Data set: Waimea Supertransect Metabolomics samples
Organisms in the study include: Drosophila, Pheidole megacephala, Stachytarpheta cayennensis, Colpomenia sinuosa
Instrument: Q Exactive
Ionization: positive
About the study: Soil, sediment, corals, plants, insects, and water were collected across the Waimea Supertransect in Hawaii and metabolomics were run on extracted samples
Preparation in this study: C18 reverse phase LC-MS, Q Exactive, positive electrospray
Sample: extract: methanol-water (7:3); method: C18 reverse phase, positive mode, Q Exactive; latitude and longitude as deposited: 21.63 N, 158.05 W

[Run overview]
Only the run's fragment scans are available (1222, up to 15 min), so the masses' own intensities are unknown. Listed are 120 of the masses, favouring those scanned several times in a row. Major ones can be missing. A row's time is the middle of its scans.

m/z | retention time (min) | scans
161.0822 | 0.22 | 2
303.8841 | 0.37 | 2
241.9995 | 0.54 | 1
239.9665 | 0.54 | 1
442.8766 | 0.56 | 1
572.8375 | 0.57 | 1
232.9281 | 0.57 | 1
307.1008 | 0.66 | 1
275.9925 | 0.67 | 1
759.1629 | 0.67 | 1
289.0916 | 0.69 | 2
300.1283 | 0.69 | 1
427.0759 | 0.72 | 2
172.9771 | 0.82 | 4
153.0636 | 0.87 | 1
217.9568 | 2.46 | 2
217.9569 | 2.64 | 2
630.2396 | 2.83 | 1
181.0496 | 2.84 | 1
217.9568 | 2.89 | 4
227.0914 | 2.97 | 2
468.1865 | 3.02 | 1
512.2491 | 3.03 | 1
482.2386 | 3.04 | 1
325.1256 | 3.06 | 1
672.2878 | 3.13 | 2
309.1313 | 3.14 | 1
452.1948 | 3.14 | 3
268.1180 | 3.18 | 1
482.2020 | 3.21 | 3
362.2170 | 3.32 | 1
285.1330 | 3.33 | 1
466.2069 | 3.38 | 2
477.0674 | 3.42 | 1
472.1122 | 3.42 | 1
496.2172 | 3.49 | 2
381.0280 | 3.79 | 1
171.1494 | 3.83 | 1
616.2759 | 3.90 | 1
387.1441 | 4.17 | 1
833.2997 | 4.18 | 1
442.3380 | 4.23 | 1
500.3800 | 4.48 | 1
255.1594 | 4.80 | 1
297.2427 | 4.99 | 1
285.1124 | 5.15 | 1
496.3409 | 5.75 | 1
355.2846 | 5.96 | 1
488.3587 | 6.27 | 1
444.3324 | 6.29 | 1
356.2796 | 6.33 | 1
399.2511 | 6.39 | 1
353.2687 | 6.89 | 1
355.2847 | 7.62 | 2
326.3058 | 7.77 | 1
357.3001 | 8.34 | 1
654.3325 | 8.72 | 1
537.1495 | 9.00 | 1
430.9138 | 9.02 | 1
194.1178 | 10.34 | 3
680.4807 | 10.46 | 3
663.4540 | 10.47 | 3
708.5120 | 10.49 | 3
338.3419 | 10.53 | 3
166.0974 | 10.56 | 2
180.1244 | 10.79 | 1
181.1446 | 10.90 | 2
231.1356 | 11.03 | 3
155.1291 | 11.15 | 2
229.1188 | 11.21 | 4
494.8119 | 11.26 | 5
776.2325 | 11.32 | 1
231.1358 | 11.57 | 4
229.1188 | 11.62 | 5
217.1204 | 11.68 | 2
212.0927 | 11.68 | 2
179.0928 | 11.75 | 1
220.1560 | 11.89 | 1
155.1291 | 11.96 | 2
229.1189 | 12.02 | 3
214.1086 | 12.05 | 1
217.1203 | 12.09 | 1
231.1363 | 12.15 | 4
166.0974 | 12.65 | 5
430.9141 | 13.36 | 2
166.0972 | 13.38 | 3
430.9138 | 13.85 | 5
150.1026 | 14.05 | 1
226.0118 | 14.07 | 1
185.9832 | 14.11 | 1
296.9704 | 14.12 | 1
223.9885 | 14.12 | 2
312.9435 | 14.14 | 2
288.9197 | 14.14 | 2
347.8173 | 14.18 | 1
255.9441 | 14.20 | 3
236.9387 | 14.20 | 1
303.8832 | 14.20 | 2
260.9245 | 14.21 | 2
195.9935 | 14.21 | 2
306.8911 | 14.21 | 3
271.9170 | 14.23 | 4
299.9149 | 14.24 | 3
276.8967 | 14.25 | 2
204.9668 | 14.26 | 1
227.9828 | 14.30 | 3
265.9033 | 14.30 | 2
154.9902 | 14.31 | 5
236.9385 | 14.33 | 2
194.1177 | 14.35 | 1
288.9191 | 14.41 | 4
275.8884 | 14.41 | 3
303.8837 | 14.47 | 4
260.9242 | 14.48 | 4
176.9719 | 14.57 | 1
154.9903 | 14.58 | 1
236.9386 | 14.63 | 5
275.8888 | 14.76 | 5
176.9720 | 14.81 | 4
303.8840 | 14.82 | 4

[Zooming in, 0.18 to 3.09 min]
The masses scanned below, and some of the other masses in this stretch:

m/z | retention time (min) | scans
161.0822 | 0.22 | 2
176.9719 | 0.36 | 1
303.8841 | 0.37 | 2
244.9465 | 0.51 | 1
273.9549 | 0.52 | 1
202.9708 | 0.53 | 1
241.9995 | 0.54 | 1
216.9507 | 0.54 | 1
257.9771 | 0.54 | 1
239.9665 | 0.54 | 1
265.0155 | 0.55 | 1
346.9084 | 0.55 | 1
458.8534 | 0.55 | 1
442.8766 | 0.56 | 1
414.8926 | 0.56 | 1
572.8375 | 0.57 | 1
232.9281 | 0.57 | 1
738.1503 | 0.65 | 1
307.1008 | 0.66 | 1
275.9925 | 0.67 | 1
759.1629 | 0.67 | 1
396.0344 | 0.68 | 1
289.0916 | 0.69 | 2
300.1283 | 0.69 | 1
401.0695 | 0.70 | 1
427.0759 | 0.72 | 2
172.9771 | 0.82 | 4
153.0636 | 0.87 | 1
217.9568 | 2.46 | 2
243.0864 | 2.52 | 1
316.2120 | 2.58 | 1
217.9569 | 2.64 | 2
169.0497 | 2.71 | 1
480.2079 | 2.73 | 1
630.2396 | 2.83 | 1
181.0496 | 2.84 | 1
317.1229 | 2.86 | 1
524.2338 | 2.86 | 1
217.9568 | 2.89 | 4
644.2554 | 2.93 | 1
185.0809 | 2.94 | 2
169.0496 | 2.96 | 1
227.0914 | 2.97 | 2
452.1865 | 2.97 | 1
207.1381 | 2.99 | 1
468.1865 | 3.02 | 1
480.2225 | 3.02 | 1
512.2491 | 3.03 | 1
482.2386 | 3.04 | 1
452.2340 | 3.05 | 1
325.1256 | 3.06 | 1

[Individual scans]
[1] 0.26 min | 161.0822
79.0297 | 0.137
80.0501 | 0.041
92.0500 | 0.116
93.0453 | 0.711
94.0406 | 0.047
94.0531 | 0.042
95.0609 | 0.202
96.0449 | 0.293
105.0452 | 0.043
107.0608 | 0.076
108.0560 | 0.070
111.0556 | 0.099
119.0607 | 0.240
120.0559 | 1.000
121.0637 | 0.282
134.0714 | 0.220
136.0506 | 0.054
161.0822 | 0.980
Composition C8H9N4+; not identified further.
Annotated peaks: 161.0822 C8H9N4+ precursor; 134.0714 C7H8N3+ (HCN lost); 121.0637 C6H7N3+•; 120.0559 C6H6N3+ (C2H3N lost); 119.0607 C7H7N2+ (CH2N2 lost); 108.0560 C5H6N3+ (C3H3N lost); 107.0608 C6H7N2+ (C2H2N2 lost); 105.0452 C6H5N2+ (C2H4N2 lost); 95.0609 C5H7N2+ (C3H2N2 lost); 94.0406 C4H4N3+ (C4H5N lost); 93.0453 C5H5N2+ (C3H4N2 lost); 92.0500 C6H6N+ (C2H3N3 lost); 80.0501 C5H6N+ (C3H3N3 lost); 79.0297 C4H3N2+ (C4H6N2 lost)

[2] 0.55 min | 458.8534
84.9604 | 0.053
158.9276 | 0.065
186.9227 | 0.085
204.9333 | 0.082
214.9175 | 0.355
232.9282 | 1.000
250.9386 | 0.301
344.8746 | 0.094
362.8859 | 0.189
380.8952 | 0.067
Reads as inorganic or metal-containing ion.

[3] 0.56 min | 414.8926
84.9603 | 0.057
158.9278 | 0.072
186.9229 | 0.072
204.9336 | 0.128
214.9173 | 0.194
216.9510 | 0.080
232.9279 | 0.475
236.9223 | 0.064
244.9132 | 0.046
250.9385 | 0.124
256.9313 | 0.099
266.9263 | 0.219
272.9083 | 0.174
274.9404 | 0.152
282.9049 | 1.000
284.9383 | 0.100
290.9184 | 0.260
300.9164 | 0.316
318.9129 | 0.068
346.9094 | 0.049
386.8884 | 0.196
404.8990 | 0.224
Reads as inorganic or metal-containing ion.

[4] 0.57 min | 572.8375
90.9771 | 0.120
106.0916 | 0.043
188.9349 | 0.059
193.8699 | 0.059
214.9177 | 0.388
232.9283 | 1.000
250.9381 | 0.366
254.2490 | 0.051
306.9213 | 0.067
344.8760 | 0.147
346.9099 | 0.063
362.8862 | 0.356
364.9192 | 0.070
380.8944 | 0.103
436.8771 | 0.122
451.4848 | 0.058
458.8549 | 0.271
Reads as inorganic or metal-containing ion.

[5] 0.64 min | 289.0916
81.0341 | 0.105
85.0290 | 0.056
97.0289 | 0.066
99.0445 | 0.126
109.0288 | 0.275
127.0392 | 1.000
Composition C12H17O8+; not identified further.
Annotated peaks: 127.0392 C6H7O3+; 109.0288 C6H5O2+; 99.0445 C5H7O2+; 97.0289 C5H5O2+; 85.0290 C4H5O2+; 81.0341 C5H5O+

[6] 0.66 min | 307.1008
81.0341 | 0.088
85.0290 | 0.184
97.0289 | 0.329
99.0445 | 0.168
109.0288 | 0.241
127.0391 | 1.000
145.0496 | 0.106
Composition C12H19O9+; not identified further.
Annotated peaks: 145.0496 C6H9O4+; 127.0391 C6H7O3+; 109.0288 C6H5O2+; 99.0445 C5H7O2+; 97.0289 C5H5O2+; 85.0290 C4H5O2+; 81.0341 C5H5O+

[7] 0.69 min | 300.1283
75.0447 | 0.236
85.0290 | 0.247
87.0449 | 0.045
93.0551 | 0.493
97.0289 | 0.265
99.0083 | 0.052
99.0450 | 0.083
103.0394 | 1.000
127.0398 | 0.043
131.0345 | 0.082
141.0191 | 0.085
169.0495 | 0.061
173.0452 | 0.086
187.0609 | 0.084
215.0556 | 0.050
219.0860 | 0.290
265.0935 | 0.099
Likely formula C10H18O9 ([M+NH4]+, ion C10H22NO9+).
Annotated peaks: 265.0935 C10H17O8+ (H2O + NH3 lost); 215.0556 C9H11O6+; 187.0609 C8H11O5+; 173.0452 C7H9O5+; 169.0495 C8H9O4+; 141.0191 C6H5O4+; 131.0345 C5H7O4+; 127.0398 C6H7O3+; 103.0394 C4H7O3+; 99.0450 C5H7O2+; 99.0083 C4H3O3+; 97.0289 C5H5O2+; 93.0551 C3H9O3+; 87.0449 C4H7O2+; 85.0290 C4H5O2+; 75.0447 C3H7O2+

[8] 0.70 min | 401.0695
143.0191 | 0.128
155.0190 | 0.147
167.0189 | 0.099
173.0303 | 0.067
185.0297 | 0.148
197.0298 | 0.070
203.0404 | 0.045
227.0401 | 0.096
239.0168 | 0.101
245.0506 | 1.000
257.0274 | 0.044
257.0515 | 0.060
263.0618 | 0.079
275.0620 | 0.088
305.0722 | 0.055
Losses from the precursor: C6H10O5 to 239.0168. Tentative formulas, best first: C14H18NaO12+ 0.58; C9H22O15P+ 0.41. Top candidate: [M+Na]+ of C14H18O12. If C14H18NaO12+: fragment formulas: 275.0620 C7H15O11+, 263.0618 C6H15O11+, 257.0515 C7H13O10+, 257.0274 C8H10NaO8+, 245.0506 C6H13O10+, 239.0168 C8H8NaO7+, 227.0401 C6H11O9+, 197.0298 C5H9O8+, 185.0297 C4H9O8+, 167.0189 C4H7O7+. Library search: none.

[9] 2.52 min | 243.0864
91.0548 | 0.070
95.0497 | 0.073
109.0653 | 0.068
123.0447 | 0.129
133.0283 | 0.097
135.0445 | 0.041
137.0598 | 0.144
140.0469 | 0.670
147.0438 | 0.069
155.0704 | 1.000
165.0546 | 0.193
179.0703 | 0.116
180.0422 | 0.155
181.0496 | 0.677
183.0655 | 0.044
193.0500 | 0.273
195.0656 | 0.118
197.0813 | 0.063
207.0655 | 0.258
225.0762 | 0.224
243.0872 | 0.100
Likely formula C11H14O6 ([M+H]+, ion C11H15O6+). Likely class: Organooxygen compounds.
Annotated peaks: 243.0872 C11H15O6+ precursor; 225.0762 C11H13O5+ (H2O lost); 207.0655 C11H11O4+ (2 H2O lost); 197.0813 C10H13O4+ (CH2O2 lost); 195.0656 C10H11O4+ (CH4O2 lost); 193.0500 C10H9O4+; 183.0655 C9H11O4+ (C2H4O2 lost); 181.0496 C9H9O4+ (C2H6O2 lost); 180.0422 C9H8O4+•; 179.0703 C10H11O3+ (CH2O2 + H2O lost); 165.0546 C9H9O3+ (C2H6O3 lost); 155.0704 C8H11O3+ (C3H4O3 lost); 147.0438 C9H7O2+; 140.0469 C7H8O3+•; 137.0598 C8H9O2+; 135.0445 C8H7O2+; 133.0283 C8H5O2+; 123.0447 C7H7O2+; 109.0653 C7H9O+; 95.0497 C6H7O+; 91.0548 C7H7+
Ranked candidates for C11H14O6 [M+H]+: 2,3-dihydroxy-1-(4-hydroxy-3,5-dimethoxyphenyl)propan-1-one, COc1cc(C(=O)C(O)CO)cc(OC)c1O (0.48); methyl 2-hydroxy-2-(4-hydroxy-3,5-dimethoxyphenyl)acetate, COC(=O)C(O)c1cc(OC)c(O)c(OC)c1 (0.04); something else (0.48)

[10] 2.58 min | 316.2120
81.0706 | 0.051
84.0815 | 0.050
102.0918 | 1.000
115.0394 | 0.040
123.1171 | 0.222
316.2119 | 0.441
Likely formula C16H29NO5 ([M+H]+, ion C16H30NO5+). Likely class: Fatty Acyls.
Annotated peaks: 316.2119 C16H30NO5+ precursor; 123.1171 C9H15+; 115.0394 C5H7O3+; 102.0918 C5H12NO+; 84.0815 C5H10N+; 81.0706 C6H9+
Ranked candidates for C16H29NO5 [M+H]+: COC(=O)CCC(=O)OCCN1C(C)(C)CC(O)CC1(C)C (0.11); CC1(C)CC(OC(=O)CCCC(=O)O)CC(C)(C)N1CCO (in silico) (0.03); COC(=O)CCC(=O)OC1CC(C)(C)N(CCO)C(C)(C)C1 (in silico) (0.03); something else (0.83)

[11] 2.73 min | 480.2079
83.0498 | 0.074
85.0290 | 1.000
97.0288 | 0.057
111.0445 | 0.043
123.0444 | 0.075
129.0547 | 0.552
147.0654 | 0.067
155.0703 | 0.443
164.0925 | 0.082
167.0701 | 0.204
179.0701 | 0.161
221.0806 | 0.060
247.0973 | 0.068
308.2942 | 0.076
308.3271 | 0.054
Likely formula C20H30O12 ([M+NH4]+, ion C20H34NO12+). Likely class: Organooxygen compounds.
Annotated peaks: 247.0973 C14H15O4+; 179.0701 C10H11O3+; 167.0701 C9H11O3+; 164.0925 C6H14NO4+; 155.0703 C8H11O3+; 147.0654 C6H11O4+; 129.0547 C6H9O3+; 123.0444 C7H7O2+; 111.0445 C6H7O2+; 97.0288 C5H5O2+; 85.0290 C4H5O2+; 83.0498 C5H7O+
Ranked candidates for C20H30O12 [M+NH4]+: COc1ccc(OC2OC(COC3OC(C)C(O)C(O)C3O)C(O)C(O)C2O)cc1OC (0.11); COc1ccc(OC2OC(CO)C(O)C(O)C2OC2OC(C)C(O)C(O)C2O)cc1OC (in silico) (0.07); COc1ccc(OC2OC(COC3OC(C)C(O)C(O)C3O)C(O)C(O)C2O)c(OC)c1 (in silico) (0.03); something else (0.79)

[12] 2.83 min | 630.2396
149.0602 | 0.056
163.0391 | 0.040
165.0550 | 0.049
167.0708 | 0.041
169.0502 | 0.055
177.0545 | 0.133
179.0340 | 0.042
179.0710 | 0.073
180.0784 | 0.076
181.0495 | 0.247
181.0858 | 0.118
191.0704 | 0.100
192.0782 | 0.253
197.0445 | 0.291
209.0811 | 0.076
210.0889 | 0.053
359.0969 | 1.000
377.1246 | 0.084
Ion formula probably C28H40NO15+.
Annotated peaks: 377.1246 C19H21O8+; 209.0811 C11H13O4+; 197.0445 C9H9O5+; 192.0782 C11H12O3+•; 191.0704 C11H11O3+; 181.0858 C10H13O3+; 181.0495 C9H9O4+; 179.0710 C10H11O3+; 179.0340 C9H7O4+; 177.0545 C10H9O3+; 169.0502 C8H9O4+; 167.0708 C9H11O3+; 165.0550 C9H9O3+; 163.0391 C9H7O3+; 149.0602 C9H9O2+

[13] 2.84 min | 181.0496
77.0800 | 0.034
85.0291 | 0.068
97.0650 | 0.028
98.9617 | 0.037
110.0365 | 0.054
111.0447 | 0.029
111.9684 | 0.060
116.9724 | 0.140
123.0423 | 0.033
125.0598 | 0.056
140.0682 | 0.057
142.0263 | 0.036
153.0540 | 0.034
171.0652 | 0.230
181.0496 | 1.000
Composition C9H9O4+; not identified further. May be an in-source fragment.

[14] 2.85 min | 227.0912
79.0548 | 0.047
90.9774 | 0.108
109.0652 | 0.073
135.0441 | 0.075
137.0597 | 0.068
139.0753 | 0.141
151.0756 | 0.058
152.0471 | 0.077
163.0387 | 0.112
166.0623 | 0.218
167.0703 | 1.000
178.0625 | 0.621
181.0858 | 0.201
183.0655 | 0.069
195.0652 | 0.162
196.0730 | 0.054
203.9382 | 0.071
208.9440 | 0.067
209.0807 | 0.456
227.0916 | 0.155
Composition C11H15O5+; not identified further.
Annotated peaks: 227.0916 C11H15O5+ precursor; 209.0807 C11H13O4+ (H2O lost); 195.0652 C10H11O4+ (CH4O lost); 183.0655 C9H11O4+ (C2H4O lost); 181.0858 C10H13O3+ (CH2O2 lost); 178.0625 C10H10O3+•; 167.0703 C9H11O3+ (C2H4O2 lost); 166.0623 C9H10O3+•; 163.0387 C9H7O3+; 151.0756 C9H11O2+ (C2H4O3 lost); 139.0753 C8H11O2+ (C3H4O3 lost); 137.0597 C8H9O2+ (C3H6O3 lost); 135.0441 C8H7O2+ (C3H8O3 lost); 109.0652 C7H9O+; 79.0548 C6H7+

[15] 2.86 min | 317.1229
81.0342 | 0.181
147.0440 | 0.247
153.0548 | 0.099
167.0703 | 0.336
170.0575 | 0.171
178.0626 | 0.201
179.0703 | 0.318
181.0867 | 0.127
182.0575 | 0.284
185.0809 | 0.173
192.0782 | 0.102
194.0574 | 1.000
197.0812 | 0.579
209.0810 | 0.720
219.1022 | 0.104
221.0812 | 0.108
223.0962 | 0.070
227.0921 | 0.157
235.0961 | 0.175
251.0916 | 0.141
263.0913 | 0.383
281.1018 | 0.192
Likely formula C14H20O8 ([M+H]+, ion C14H21O8+).
Annotated peaks: 263.0913 C14H15O5+ (3 H2O lost); 251.0916 C13H15O5+; 227.0921 C11H15O5+ (C3H6O3 lost); 221.0812 C12H13O4+; 219.1022 C13H15O3+; 209.0810 C11H13O4+; 197.0812 C10H13O4+; 194.0574 C10H10O4+•; 192.0782 C11H12O3+•; 185.0809 C9H13O4+; 182.0575 C9H10O4+•; 181.0867 C10H13O3+; 179.0703 C10H11O3+; 178.0626 C10H10O3+•; 170.0575 C8H10O4+•; 167.0703 C9H11O3+; 153.0548 C8H9O3+; 147.0440 C9H7O2+; 81.0342 C5H5O+

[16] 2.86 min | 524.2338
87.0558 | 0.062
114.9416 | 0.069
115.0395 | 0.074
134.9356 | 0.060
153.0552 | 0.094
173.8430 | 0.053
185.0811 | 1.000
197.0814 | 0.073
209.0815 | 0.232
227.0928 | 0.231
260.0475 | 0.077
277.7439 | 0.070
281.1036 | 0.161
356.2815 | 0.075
Likely formula C22H34O13 ([M+NH4]+, ion C22H38NO13+).
Annotated peaks: 281.1036 C14H17O6+; 227.0928 C11H15O5+; 209.0815 C11H13O4+; 197.0814 C10H13O4+; 185.0811 C9H13O4+; 153.0552 C8H9O3+; 115.0395 C5H7O3+

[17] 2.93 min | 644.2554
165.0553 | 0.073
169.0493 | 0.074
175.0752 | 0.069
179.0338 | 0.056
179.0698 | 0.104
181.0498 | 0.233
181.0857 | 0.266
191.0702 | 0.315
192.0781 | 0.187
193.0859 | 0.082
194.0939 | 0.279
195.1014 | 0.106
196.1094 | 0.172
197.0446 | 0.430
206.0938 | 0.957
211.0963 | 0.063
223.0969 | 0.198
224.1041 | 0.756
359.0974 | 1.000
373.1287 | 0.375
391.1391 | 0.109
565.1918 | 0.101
Ion formula probably C29H42NO15+.
Annotated peaks: 565.1918 C27H33O13+; 391.1391 C20H23O8+; 373.1287 C20H21O7+; 359.0974 C15H19O10+; 224.1041 C12H16O4+•; 223.0969 C12H15O4+; 211.0963 C11H15O4+; 206.0938 C12H14O3+•; 197.0446 C9H9O5+; 196.1094 C11H16O3+•; 195.1014 C11H15O3+; 194.0939 C11H14O3+•; 193.0859 C11H13O3+; 192.0781 C11H12O3+•; 191.0702 C11H11O3+; 181.0857 C10H13O3+; 181.0498 C9H9O4+; 179.0338 C9H7O4+; 175.0752 C11H11O2+; 169.0493 C8H9O4+; 165.0553 C9H9O3+

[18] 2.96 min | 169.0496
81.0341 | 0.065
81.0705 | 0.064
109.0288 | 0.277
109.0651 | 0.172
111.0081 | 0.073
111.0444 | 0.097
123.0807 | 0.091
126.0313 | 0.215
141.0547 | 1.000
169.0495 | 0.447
Composition C8H9O4+; not identified further.
Annotated peaks: 169.0495 C8H9O4+ precursor; 141.0547 C7H9O3+ (CO lost); 126.0313 C6H6O3+•; 111.0444 C6H7O2+ (C2H2O2 lost); 111.0081 C5H3O3+ (C3H6O lost); 109.0288 C6H5O2+ (C2H4O2 lost); 81.0705 C6H9+ (C2O4 lost); 81.0341 C5H5O+ (C3H4O3 lost)

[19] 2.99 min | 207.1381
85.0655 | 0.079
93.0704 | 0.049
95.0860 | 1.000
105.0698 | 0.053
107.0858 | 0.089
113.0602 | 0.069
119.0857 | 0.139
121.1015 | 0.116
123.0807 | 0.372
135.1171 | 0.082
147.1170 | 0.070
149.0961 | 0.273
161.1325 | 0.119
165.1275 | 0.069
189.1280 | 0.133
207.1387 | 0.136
Composition C13H19O2+; not identified further.
Annotated peaks: 207.1387 C13H19O2+ precursor; 189.1280 C13H17O+ (H2O lost); 165.1275 C11H17O+ (C2H2O lost); 161.1325 C12H17+ (CH2O2 lost); 149.0961 C10H13O+ (C3H6O lost); 147.1170 C11H15+ (C2H4O2 lost); 135.1171 C10H15+ (C3H4O2 lost); 123.0807 C8H11O+ (C5H8O lost); 121.1015 C9H13+ (C4H6O2 lost); 119.0857 C9H11+ (C4H8O2 lost); 113.0602 C6H9O2+ (C7H10 lost); 107.0858 C8H11+; 105.0698 C8H9+; 95.0860 C7H11+; 93.0704 C7H9+; 85.0655 C5H9O+

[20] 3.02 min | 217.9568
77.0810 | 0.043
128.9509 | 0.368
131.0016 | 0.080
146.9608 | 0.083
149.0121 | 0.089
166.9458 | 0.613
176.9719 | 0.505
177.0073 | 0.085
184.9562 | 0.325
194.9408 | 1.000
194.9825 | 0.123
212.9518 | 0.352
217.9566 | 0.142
Reads as inorganic or metal-containing ion.

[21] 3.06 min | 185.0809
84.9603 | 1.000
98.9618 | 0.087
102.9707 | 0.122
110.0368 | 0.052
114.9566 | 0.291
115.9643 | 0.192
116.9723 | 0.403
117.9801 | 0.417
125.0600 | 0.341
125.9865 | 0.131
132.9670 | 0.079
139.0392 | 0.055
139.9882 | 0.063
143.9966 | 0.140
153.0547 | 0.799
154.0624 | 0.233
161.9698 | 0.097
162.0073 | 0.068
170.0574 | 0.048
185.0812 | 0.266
Likely formula C9H12O4 ([M+H]+, ion C9H13O4+). Some main peaks are unassigned, so the spectrum may be mixed.

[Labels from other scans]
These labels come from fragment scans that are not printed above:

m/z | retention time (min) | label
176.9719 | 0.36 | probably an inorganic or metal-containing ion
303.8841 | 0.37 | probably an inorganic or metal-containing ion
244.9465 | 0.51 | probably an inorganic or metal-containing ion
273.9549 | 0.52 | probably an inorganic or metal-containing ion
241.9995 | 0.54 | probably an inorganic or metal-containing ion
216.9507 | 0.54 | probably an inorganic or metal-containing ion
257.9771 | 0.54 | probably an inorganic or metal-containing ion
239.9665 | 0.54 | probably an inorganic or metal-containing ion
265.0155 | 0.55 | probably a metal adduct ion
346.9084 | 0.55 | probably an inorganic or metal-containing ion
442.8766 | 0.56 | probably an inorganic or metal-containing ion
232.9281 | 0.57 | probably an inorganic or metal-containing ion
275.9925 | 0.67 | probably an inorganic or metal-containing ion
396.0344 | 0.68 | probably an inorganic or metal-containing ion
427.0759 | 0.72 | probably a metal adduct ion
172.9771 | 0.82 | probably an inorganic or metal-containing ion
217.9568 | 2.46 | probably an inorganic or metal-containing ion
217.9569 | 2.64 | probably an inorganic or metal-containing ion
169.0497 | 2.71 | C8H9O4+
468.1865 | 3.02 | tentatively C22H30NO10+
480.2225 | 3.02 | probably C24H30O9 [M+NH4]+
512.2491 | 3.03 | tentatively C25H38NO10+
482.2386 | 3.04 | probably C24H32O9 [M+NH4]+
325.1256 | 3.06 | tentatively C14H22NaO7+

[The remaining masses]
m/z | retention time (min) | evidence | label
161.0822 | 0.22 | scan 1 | C8H9N4+
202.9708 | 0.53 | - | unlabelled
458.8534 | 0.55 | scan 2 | probably an inorganic or metal-containing ion
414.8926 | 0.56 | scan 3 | probably an inorganic or metal-containing ion
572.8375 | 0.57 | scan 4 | probably an inorganic or metal-containing ion
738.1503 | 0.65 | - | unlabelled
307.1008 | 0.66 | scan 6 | C12H19O9+
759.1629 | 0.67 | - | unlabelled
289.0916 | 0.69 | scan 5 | C12H17O8+
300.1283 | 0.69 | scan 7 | probably C10H18O9 [M+NH4]+
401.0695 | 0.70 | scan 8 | unlabelled
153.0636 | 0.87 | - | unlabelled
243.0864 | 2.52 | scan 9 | probably C11H14O6 [M+H]+
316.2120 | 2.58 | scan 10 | probably C16H29NO5 [M+H]+
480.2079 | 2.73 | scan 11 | probably C20H30O12 [M+NH4]+
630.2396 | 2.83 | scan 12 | tentatively C28H40NO15+
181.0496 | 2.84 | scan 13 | probably C9H9O4+
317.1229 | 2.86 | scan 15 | probably C14H20O8 [M+H]+
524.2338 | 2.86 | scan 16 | probably C22H34O13 [M+NH4]+
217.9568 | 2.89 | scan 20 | probably an inorganic or metal-containing ion
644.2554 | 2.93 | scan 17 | tentatively C29H42NO15+
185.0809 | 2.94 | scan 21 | probably C9H12O4 [M+H]+ (the spectrum may be mixed)
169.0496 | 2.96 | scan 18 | C8H9O4+
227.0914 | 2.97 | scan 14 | C11H15O5+
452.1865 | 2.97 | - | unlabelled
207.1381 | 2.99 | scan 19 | C13H19O2+
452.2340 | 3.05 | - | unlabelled